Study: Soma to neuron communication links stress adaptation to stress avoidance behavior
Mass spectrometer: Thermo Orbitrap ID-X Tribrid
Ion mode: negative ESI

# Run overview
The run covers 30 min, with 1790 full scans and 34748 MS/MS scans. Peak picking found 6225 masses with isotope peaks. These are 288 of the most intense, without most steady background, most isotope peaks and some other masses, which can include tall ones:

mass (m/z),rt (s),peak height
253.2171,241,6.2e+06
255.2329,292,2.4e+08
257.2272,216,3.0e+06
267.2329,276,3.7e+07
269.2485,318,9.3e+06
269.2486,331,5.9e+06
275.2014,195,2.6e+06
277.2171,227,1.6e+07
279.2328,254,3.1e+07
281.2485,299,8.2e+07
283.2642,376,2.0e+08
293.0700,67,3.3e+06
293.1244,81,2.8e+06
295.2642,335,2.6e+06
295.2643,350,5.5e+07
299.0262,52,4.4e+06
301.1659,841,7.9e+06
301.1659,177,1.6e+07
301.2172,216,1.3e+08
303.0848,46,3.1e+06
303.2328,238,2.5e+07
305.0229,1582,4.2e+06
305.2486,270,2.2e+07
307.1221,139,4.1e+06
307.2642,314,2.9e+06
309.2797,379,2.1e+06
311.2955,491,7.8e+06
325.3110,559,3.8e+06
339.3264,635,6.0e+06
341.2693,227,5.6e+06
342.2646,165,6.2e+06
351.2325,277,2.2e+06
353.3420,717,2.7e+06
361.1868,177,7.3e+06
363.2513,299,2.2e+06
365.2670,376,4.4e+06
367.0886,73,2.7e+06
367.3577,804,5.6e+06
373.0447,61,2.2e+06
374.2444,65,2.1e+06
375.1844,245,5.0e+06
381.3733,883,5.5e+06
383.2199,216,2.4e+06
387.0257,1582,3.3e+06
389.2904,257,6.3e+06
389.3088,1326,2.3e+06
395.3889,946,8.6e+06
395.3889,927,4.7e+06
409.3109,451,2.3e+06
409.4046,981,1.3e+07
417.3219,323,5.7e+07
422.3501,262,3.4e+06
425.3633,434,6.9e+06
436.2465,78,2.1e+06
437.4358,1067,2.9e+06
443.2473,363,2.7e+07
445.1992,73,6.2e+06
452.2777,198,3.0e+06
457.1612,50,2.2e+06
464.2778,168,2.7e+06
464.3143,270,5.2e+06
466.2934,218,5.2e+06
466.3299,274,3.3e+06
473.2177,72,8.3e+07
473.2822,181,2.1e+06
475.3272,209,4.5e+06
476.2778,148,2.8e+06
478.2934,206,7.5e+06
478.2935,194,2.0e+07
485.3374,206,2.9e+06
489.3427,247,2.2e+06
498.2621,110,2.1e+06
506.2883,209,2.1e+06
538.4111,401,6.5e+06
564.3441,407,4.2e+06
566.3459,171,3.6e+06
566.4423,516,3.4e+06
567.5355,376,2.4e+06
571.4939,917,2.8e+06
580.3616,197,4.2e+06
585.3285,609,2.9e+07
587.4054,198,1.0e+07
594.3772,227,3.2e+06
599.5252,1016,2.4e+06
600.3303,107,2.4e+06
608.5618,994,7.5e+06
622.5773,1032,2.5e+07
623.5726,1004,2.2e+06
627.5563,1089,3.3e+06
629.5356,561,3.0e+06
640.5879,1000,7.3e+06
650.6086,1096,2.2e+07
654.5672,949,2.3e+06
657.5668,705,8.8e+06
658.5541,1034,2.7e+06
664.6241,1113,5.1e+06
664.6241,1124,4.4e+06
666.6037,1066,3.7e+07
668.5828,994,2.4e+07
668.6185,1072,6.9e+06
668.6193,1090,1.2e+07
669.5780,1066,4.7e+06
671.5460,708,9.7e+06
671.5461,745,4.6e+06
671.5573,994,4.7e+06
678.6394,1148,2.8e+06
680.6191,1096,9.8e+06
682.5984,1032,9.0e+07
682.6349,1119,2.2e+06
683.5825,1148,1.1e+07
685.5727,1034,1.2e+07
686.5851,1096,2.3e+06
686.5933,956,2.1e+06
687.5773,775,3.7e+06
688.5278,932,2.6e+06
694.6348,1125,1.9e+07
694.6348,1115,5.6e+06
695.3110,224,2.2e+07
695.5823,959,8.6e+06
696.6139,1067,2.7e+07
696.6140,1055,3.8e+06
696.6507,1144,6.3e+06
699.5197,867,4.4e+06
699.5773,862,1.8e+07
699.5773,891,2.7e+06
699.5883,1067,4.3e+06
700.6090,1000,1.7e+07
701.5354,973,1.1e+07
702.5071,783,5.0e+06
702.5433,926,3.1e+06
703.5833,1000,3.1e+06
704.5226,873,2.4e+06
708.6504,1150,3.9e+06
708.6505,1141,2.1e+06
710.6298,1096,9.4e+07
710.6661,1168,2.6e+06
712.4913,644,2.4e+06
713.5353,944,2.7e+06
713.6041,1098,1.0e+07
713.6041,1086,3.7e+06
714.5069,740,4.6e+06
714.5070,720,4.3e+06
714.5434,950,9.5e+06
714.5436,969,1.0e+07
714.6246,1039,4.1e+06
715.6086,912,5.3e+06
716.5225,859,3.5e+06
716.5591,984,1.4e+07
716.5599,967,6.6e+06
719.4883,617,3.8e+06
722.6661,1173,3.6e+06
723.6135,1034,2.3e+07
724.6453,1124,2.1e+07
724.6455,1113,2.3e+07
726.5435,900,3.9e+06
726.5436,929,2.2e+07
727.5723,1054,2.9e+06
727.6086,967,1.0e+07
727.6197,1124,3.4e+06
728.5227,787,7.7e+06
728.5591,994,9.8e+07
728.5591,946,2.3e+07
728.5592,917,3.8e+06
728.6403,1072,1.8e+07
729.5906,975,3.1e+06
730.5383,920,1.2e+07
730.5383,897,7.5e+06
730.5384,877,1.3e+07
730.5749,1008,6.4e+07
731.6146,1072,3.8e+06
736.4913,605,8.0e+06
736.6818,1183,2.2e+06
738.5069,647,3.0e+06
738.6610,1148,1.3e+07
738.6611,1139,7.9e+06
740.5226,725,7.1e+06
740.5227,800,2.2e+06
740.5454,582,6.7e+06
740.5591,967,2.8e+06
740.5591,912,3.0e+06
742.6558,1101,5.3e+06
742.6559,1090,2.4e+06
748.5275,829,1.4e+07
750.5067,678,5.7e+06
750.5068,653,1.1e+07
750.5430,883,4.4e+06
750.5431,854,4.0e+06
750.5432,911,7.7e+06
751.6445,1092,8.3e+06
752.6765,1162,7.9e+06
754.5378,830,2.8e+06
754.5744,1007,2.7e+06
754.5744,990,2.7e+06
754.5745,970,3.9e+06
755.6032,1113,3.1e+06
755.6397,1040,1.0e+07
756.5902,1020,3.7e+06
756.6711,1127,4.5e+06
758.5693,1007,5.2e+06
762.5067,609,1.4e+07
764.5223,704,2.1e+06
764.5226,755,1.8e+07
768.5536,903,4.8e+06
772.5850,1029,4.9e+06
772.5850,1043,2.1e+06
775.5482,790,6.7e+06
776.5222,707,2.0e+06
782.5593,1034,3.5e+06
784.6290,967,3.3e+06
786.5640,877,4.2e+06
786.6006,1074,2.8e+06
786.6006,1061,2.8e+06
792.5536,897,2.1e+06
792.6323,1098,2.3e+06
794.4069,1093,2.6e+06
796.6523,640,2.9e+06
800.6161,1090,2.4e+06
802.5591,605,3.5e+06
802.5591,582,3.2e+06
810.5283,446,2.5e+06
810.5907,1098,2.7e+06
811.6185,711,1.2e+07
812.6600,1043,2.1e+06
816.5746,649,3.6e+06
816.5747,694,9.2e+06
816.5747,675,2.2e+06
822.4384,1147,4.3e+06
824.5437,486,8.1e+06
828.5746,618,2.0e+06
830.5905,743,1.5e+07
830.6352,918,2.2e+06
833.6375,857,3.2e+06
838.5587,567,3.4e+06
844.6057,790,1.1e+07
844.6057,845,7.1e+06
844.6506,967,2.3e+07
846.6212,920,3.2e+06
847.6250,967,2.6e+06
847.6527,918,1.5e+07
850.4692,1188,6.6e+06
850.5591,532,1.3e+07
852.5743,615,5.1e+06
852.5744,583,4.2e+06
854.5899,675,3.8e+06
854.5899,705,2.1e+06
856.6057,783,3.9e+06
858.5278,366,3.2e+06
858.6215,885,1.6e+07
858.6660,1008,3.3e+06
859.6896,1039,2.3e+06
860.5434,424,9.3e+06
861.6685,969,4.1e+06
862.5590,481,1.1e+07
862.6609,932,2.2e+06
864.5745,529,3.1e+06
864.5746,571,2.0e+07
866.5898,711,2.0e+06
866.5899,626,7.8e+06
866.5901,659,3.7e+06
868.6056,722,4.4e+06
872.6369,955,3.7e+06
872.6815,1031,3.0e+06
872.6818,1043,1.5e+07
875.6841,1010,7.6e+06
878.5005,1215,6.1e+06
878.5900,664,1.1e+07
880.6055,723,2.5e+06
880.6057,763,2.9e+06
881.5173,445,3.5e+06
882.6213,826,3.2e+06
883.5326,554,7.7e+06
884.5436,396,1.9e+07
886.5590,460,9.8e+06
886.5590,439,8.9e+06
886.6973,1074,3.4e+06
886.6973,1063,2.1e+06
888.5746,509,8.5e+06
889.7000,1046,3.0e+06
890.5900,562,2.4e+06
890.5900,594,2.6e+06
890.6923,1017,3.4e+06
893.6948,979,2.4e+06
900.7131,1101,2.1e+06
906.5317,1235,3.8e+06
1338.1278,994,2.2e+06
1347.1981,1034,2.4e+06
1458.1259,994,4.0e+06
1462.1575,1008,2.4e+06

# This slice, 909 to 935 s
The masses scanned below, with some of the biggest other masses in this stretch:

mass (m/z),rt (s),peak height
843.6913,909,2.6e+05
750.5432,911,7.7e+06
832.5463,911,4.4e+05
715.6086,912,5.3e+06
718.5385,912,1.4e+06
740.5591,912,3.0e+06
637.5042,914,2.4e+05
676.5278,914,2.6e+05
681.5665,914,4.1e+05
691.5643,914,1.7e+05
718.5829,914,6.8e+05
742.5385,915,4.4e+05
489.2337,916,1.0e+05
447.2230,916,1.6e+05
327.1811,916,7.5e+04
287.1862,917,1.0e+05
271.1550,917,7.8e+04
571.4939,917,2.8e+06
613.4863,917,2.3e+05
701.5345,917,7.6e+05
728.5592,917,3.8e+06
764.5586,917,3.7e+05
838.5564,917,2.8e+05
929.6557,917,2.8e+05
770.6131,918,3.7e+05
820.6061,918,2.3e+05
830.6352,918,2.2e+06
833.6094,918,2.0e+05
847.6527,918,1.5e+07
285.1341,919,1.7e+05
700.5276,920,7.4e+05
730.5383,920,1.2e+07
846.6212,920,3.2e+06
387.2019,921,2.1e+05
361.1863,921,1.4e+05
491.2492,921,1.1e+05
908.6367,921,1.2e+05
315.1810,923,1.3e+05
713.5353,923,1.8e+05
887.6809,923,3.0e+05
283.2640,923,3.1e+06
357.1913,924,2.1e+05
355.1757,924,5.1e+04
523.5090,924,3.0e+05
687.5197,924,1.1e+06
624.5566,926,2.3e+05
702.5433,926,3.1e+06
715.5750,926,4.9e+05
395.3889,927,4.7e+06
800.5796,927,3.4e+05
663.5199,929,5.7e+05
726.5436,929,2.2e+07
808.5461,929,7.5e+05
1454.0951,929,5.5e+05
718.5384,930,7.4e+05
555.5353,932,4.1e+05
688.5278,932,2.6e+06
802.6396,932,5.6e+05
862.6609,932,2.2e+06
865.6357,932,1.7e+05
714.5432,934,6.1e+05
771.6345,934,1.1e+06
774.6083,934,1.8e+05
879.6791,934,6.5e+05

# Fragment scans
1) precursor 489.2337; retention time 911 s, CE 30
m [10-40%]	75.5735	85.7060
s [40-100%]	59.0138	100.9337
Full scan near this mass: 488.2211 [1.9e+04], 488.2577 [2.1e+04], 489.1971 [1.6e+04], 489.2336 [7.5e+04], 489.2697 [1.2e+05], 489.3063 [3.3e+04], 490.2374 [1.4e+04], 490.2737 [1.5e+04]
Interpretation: Best ion formula, uncertain: C23H37O11-. Another ion of the same compound would help confirm this. The spectrum may be mixed.

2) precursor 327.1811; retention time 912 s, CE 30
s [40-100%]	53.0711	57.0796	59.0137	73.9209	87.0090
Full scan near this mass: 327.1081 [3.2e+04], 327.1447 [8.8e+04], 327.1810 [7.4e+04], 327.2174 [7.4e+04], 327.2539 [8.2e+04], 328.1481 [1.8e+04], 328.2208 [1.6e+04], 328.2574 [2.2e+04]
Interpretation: Best ion formula, uncertain: C17H27O6-. The spectrum may be mixed.
Fragment ions:
87.0090: C3H3O3-
59.0137: C2H3O2-

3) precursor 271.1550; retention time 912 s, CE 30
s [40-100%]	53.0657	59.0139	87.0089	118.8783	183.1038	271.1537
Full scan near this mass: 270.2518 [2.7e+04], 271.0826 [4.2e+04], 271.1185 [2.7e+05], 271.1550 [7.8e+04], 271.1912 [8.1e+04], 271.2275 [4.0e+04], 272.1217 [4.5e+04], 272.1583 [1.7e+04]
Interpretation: The ion is C14H23O5-. This scan alone may not settle the call. The spectrum may be mixed.
Fragment ions:
271.1537: C14H23O5- precursor
87.0089: C3H3O3- loss of C11H20O2
59.0139: C2H3O2-

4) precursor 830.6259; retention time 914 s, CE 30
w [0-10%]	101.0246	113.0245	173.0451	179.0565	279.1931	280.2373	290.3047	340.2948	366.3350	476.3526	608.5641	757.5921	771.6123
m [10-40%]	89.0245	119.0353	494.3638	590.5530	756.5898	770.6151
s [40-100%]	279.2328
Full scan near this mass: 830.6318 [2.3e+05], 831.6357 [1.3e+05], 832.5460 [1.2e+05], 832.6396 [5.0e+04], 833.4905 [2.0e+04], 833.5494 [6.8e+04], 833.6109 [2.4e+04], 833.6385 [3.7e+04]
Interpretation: The ion is C46H89NO9P-.
Fragment ions:
756.5898: C43H83NO7P- loss of C3H6O2
590.5530: C38H72NO3-
279.2328: C18H31O2-
119.0353: C4H7O4-
113.0245: C5H5O3-
101.0246: C4H5O3-
89.0245: C3H5O3-

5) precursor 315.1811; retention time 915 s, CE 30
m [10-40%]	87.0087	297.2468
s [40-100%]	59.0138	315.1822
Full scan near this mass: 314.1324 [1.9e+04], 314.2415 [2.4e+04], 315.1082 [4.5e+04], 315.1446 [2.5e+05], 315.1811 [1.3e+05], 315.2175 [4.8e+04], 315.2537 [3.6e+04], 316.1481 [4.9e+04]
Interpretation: Best ion formula, uncertain: C16H27O6-. The spectrum may be mixed.
Fragment ions:
315.1822: C16H27O6- precursor
87.0087: C3H3O3-
59.0138: C2H3O2-

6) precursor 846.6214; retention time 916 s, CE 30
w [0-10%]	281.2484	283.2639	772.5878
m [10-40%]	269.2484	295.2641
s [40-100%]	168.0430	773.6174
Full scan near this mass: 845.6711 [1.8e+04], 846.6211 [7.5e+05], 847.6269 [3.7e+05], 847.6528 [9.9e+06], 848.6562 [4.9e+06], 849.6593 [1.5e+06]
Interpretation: The ion is C46H89NO10P-.

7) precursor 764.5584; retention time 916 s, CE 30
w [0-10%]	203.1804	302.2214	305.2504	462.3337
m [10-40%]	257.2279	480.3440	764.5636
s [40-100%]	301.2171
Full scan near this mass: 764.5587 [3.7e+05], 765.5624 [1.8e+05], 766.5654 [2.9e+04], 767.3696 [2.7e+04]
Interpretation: Best ion formula, uncertain: C44H79NO7P-.
Fragment ions:
764.5636: C44H79NO7P- precursor
301.2171: C20H29O2-
257.2279: C19H29-
203.1804: C15H23-

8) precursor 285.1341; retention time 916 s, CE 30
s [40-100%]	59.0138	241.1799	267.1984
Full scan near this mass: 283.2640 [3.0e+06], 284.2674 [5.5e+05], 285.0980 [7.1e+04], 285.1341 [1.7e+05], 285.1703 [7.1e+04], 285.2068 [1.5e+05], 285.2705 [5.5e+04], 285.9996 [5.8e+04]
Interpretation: Best ion formula, uncertain: C14H21O6-. This scan alone may not settle the call. The spectrum may be mixed.

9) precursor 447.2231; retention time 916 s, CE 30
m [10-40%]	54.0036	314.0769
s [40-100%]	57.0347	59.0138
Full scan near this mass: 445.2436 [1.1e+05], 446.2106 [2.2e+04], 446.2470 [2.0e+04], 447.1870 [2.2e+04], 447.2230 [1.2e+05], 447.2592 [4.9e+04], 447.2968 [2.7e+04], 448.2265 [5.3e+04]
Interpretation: Best ion formula, uncertain: C21H35O10-.
Fragment ions:
59.0138: C2H3O2-
57.0347: C3H5O-

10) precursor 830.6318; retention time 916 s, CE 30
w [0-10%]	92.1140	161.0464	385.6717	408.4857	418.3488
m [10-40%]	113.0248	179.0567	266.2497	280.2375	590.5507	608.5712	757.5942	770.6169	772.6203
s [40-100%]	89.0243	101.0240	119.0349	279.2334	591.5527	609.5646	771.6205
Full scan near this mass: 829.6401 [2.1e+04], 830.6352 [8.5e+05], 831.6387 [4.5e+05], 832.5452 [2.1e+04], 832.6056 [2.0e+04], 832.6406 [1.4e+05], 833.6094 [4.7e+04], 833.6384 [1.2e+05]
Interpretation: Best ion formula, uncertain: C46H88NO11-.
Fragment ions:
770.6169: C44H84NO9- loss of C2H4O2
590.5507: C38H72NO3-
418.3488: C30H44N-
279.2334: C18H31O2-
266.2497: C17H32NO-
179.0567: C6H11O6-
161.0464: C6H9O5-
119.0349: C4H7O4-
113.0248: C5H5O3-
101.0240: C4H5O3-
89.0243: C3H5O3-

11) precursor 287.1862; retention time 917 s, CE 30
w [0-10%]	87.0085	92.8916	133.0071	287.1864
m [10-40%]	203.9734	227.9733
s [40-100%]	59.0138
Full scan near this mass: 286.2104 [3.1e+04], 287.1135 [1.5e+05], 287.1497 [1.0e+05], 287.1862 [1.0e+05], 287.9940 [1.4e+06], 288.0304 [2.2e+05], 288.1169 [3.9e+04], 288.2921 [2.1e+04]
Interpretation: Best ion formula, uncertain: C15H27O5-. Another ion of the same compound would help confirm this. The spectrum may be mixed.
Fragment ions:
287.1864: C15H27O5- precursor
87.0085: C3H3O3-
59.0138: C2H3O2-

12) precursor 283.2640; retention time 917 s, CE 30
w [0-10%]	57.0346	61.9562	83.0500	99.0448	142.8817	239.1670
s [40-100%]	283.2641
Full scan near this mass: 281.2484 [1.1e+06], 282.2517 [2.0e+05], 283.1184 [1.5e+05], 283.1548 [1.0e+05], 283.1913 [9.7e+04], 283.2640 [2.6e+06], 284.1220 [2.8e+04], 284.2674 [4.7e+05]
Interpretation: The ion is C18H35O2-. May be an in-source fragment.
Fragment ions:
283.2641: C18H35O2- precursor
99.0448: C5H7O2- loss of C13H28
83.0500: C5H7O-
57.0346: C3H5O-

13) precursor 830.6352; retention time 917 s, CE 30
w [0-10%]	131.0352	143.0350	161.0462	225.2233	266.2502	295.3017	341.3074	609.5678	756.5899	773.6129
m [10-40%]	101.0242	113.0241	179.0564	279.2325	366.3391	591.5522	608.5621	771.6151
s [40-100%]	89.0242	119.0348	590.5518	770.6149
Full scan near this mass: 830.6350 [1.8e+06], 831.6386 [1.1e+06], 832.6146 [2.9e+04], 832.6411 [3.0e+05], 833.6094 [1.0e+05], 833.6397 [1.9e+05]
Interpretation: C46H88NO11-; most likely C44H85NO9 as [M+CH3COO]-. No structure assigned.
Fragment ions:
773.6129: C44H85O10- loss of C2H3NO
770.6149: C44H84NO9- loss of C2H4O2
608.5621: C38H74NO4-
590.5518: C38H72NO3-
279.2325: C18H31O2-
179.0564: C6H11O6-
161.0462: C6H9O5-
143.0350: C6H7O4-
119.0348: C4H7O4-
113.0241: C5H5O3-
101.0242: C4H5O3-
89.0242: C3H5O3-

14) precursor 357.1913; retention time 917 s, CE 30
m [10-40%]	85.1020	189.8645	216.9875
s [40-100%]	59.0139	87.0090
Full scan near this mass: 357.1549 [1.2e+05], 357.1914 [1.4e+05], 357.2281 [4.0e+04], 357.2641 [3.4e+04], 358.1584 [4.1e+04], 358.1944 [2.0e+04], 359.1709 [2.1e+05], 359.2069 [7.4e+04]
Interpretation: Best ion formula, uncertain: C18H29O7-. The spectrum may be mixed.
Fragment ions:
87.0090: C3H3O3-
85.1020: C6H13-
59.0139: C2H3O2-

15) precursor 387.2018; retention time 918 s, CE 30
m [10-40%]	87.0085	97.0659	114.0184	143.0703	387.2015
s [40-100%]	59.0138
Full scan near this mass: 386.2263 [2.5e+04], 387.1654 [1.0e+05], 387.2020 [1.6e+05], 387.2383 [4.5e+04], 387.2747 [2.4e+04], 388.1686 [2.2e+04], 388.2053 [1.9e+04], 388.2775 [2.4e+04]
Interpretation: Best ion formula, uncertain: C19H31O8-. The spectrum may be mixed.
Fragment ions:
387.2015: C19H31O8- precursor
97.0659: C6H9O-
87.0085: C3H3O3-
59.0138: C2H3O2-

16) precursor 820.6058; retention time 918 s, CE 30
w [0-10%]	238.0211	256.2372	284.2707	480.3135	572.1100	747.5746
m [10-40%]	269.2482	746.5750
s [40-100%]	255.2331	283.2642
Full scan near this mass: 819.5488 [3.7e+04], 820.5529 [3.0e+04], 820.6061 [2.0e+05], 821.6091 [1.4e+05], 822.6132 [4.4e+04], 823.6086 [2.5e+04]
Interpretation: C44H87NO10P-; most likely C42H84NO8P as [M+CH3COO]-. No structure assigned.
Fragment ions:
283.2642: C18H35O2-
269.2482: C17H33O2-
255.2331: C16H31O2-

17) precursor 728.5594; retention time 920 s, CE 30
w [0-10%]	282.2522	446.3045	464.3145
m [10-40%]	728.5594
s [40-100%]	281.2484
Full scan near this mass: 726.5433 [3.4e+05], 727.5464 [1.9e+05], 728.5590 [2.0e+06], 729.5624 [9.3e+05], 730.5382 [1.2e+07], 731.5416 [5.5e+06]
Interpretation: C41H79NO7P-; most likely C41H80NO7P as [M-H]-. No structure assigned.
Fragment ions:
728.5594: C41H79NO7P- precursor
464.3145: C23H47NO6P-
281.2484: C18H33O2-

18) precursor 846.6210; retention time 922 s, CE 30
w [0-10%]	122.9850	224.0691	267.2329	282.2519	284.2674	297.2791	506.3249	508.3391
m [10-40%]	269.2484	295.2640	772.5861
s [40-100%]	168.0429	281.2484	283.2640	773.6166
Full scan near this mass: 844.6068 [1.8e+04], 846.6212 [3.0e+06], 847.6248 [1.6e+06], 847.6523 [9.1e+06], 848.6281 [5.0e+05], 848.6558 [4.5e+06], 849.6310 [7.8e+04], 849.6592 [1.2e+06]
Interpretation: PC 36:1, C44H86NO8P, [M+CH3COO]-; phosphatidylcholine by its class-specific fragments.
Fragment ions:
772.5861: C43H83NO8P- loss of C3H6O2
295.2640: C19H35O2-
283.2640: C18H35O2-
281.2484: C18H33O2-
269.2484: C17H33O2-
168.0429: C4H11NO4P-

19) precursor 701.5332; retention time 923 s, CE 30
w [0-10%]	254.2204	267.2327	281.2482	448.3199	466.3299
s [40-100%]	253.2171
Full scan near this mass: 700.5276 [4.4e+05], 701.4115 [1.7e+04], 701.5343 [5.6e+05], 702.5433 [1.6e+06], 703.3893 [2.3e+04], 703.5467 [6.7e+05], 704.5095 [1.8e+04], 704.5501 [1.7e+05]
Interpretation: Tentatively the lipid PE O-34:2 (C39H76NO7P, [M-H]-). The selected precursor is its M+1 isotope peak.

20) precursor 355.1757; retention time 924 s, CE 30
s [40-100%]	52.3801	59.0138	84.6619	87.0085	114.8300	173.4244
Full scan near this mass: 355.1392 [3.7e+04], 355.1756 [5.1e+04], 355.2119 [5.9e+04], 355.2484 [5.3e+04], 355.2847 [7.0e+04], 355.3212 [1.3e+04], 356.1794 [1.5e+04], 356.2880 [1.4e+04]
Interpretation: Best ion formula, uncertain: C18H27O7-. The spectrum may be mixed.

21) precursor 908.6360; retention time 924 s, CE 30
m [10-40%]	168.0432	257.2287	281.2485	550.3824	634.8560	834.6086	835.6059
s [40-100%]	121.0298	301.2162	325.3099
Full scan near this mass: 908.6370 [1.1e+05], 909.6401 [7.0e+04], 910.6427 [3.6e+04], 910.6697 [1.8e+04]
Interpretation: The ion is C51H91NO10P-. Likely class: Glycerophospholipids.
Fragment ions:
301.2162: C20H29O2-
281.2485: C18H33O2-
168.0432: C4H11NO4P-
121.0298: C7H5O2-

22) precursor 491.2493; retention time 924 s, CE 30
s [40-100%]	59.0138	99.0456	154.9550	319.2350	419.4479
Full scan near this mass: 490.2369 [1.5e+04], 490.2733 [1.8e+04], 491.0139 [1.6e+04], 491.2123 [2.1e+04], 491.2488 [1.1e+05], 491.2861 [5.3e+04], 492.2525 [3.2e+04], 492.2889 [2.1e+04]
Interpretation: Best ion formula, uncertain: C23H39O11-. Another ion of the same compound would help confirm this. The spectrum may be mixed.
Fragment ions:
99.0456: C5H7O2-
59.0138: C2H3O2-

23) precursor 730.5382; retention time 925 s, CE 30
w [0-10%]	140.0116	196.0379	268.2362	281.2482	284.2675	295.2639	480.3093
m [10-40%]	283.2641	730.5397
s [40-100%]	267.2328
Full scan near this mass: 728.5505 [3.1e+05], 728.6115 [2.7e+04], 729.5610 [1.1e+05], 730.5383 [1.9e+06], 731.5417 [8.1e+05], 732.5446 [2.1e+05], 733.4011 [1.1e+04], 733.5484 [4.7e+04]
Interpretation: Fragments are those of a phosphatidylethanolamine. Mass fits PE 17:1_18:0, C40H78NO8P, as [M-H]-.
Fragment ions:
730.5397: C40H77NO8P- precursor
480.3093: C23H47NO7P-
283.2641: C18H35O2-
281.2482: C18H33O2-
267.2328: C17H31O2-

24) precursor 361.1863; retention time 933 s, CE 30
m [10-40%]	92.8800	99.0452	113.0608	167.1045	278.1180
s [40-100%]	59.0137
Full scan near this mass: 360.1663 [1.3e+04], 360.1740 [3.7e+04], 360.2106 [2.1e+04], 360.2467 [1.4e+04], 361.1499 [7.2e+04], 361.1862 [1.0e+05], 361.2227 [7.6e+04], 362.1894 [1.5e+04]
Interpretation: The ion is C17H29O8-.
Fragment ions:
113.0608: C6H9O2-
99.0452: C5H7O2-
59.0137: C2H3O2-

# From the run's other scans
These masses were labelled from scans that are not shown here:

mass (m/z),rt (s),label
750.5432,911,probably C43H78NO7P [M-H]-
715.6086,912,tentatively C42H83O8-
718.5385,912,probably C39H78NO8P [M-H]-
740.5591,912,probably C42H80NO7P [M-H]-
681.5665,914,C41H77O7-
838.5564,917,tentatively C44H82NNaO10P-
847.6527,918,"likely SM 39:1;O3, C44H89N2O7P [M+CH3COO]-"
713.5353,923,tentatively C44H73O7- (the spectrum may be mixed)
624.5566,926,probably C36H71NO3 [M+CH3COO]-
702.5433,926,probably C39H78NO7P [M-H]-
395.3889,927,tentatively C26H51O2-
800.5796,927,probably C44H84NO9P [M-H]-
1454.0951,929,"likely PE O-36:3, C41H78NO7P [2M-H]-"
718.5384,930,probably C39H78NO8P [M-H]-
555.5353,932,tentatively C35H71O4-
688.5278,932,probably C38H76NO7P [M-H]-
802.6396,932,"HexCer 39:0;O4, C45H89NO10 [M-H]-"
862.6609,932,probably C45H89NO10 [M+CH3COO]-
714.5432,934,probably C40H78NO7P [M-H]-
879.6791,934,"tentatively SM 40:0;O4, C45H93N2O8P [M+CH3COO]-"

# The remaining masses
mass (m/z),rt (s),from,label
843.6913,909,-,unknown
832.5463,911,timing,probably [M-H+CH3COONa]- of the molecule that gives 750.5432 (C43H78NO7P)
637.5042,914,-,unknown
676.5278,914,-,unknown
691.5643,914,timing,probably [M+Cl]- of the molecule that gives 715.6086 (tentatively C40H80O6)
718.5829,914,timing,probably [M+NO3]- of the molecule that gives 715.6086 (tentatively C40H80O6)
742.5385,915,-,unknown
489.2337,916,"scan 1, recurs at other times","tentatively C23H37O11- (the spectrum may be mixed) (perhaps background, or a peak's tail)"
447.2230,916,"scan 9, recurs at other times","tentatively C21H35O10- (perhaps background, or a peak's tail)"
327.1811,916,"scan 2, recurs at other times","tentatively C17H27O6- (the spectrum may be mixed) (perhaps background, or a peak's tail)"
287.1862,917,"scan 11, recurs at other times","tentatively C15H27O5- (the spectrum may be mixed) (perhaps background, or a peak's tail)"
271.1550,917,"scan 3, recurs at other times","probably C14H23O5- (the spectrum may be mixed) (perhaps background, or a peak's tail)"
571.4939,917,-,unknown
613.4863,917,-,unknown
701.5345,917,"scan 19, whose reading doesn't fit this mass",unknown
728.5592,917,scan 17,probably C41H80NO7P [M-H]-
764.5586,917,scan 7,tentatively C44H79NO7P-
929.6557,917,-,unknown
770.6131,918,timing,probably [M-H]- of the molecule that gives 830.6352 (C44H85NO9)
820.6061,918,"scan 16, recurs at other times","probably C42H84NO8P [M+CH3COO]- (perhaps background, or a peak's tail)"
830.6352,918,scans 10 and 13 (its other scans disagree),probably C44H85NO9 [M+CH3COO]-
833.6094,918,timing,probably [M+NO3]- of the molecule that gives 830.6352 (C44H85NO9)
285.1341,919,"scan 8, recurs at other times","tentatively C14H21O6- (the spectrum may be mixed) (perhaps background, or a peak's tail)"
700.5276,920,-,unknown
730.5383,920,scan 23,"PE 17:1_18:0, C40H78NO8P [M-H]-"
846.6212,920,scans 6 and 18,"PC 36:1, C44H86NO8P [M+CH3COO]-"
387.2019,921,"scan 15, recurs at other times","tentatively C19H31O8- (the spectrum may be mixed) (perhaps background, or a peak's tail)"
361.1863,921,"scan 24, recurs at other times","C17H29O8- (perhaps background, or a peak's tail)"
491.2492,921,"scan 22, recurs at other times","tentatively C23H39O11- (the spectrum may be mixed) (perhaps background, or a peak's tail)"
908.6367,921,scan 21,C51H91NO10P-
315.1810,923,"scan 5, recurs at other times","tentatively C16H27O6- (the spectrum may be mixed) (perhaps background, or a peak's tail)"
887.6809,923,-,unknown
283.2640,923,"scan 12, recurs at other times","C18H35O2- (perhaps background, or a peak's tail)"
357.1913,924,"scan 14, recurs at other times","tentatively C18H29O7- (the spectrum may be mixed) (perhaps background, or a peak's tail)"
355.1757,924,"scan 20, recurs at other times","tentatively C18H27O7- (the spectrum may be mixed) (perhaps background, or a peak's tail)"
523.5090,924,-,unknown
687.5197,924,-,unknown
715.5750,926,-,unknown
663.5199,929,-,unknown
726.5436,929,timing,probably [M-H]- of the molecule that gives 1454.0951 (likely PE O-36:3)
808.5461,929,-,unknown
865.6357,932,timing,probably [M+NO3]- of the molecule that gives 802.6396 (HexCer 39:0;O4)
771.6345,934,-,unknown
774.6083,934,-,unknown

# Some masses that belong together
- At 911 s, 2 masses probably come from one molecule, C43H78NO7P: 750.5432 [M-H]- and 832.5463 [M-H+CH3COONa]-.
- At 912 s, 3 masses probably come from one molecule, C40H80O6: 715.6086 [M+CH3COO]-, 691.5643 [M+Cl]- and 718.5829 [M+NO3]-.
- At 918 s, 3 masses probably come from one molecule, C44H85NO9: 830.6352 [M+CH3COO]-, 770.6131 [M-H]- and 833.6094 [M+NO3]-.
- At 929 s, 2 masses probably come from one molecule, likely PE O-36:3 (C41H78NO7P): 1454.0951 [2M-H]- and 726.5436 [M-H]-.
- At 932 s, 2 masses probably come from one molecule, HexCer 39:0;O4 (C45H89NO10): 802.6396 [M-H]- and 865.6357 [M+NO3]-.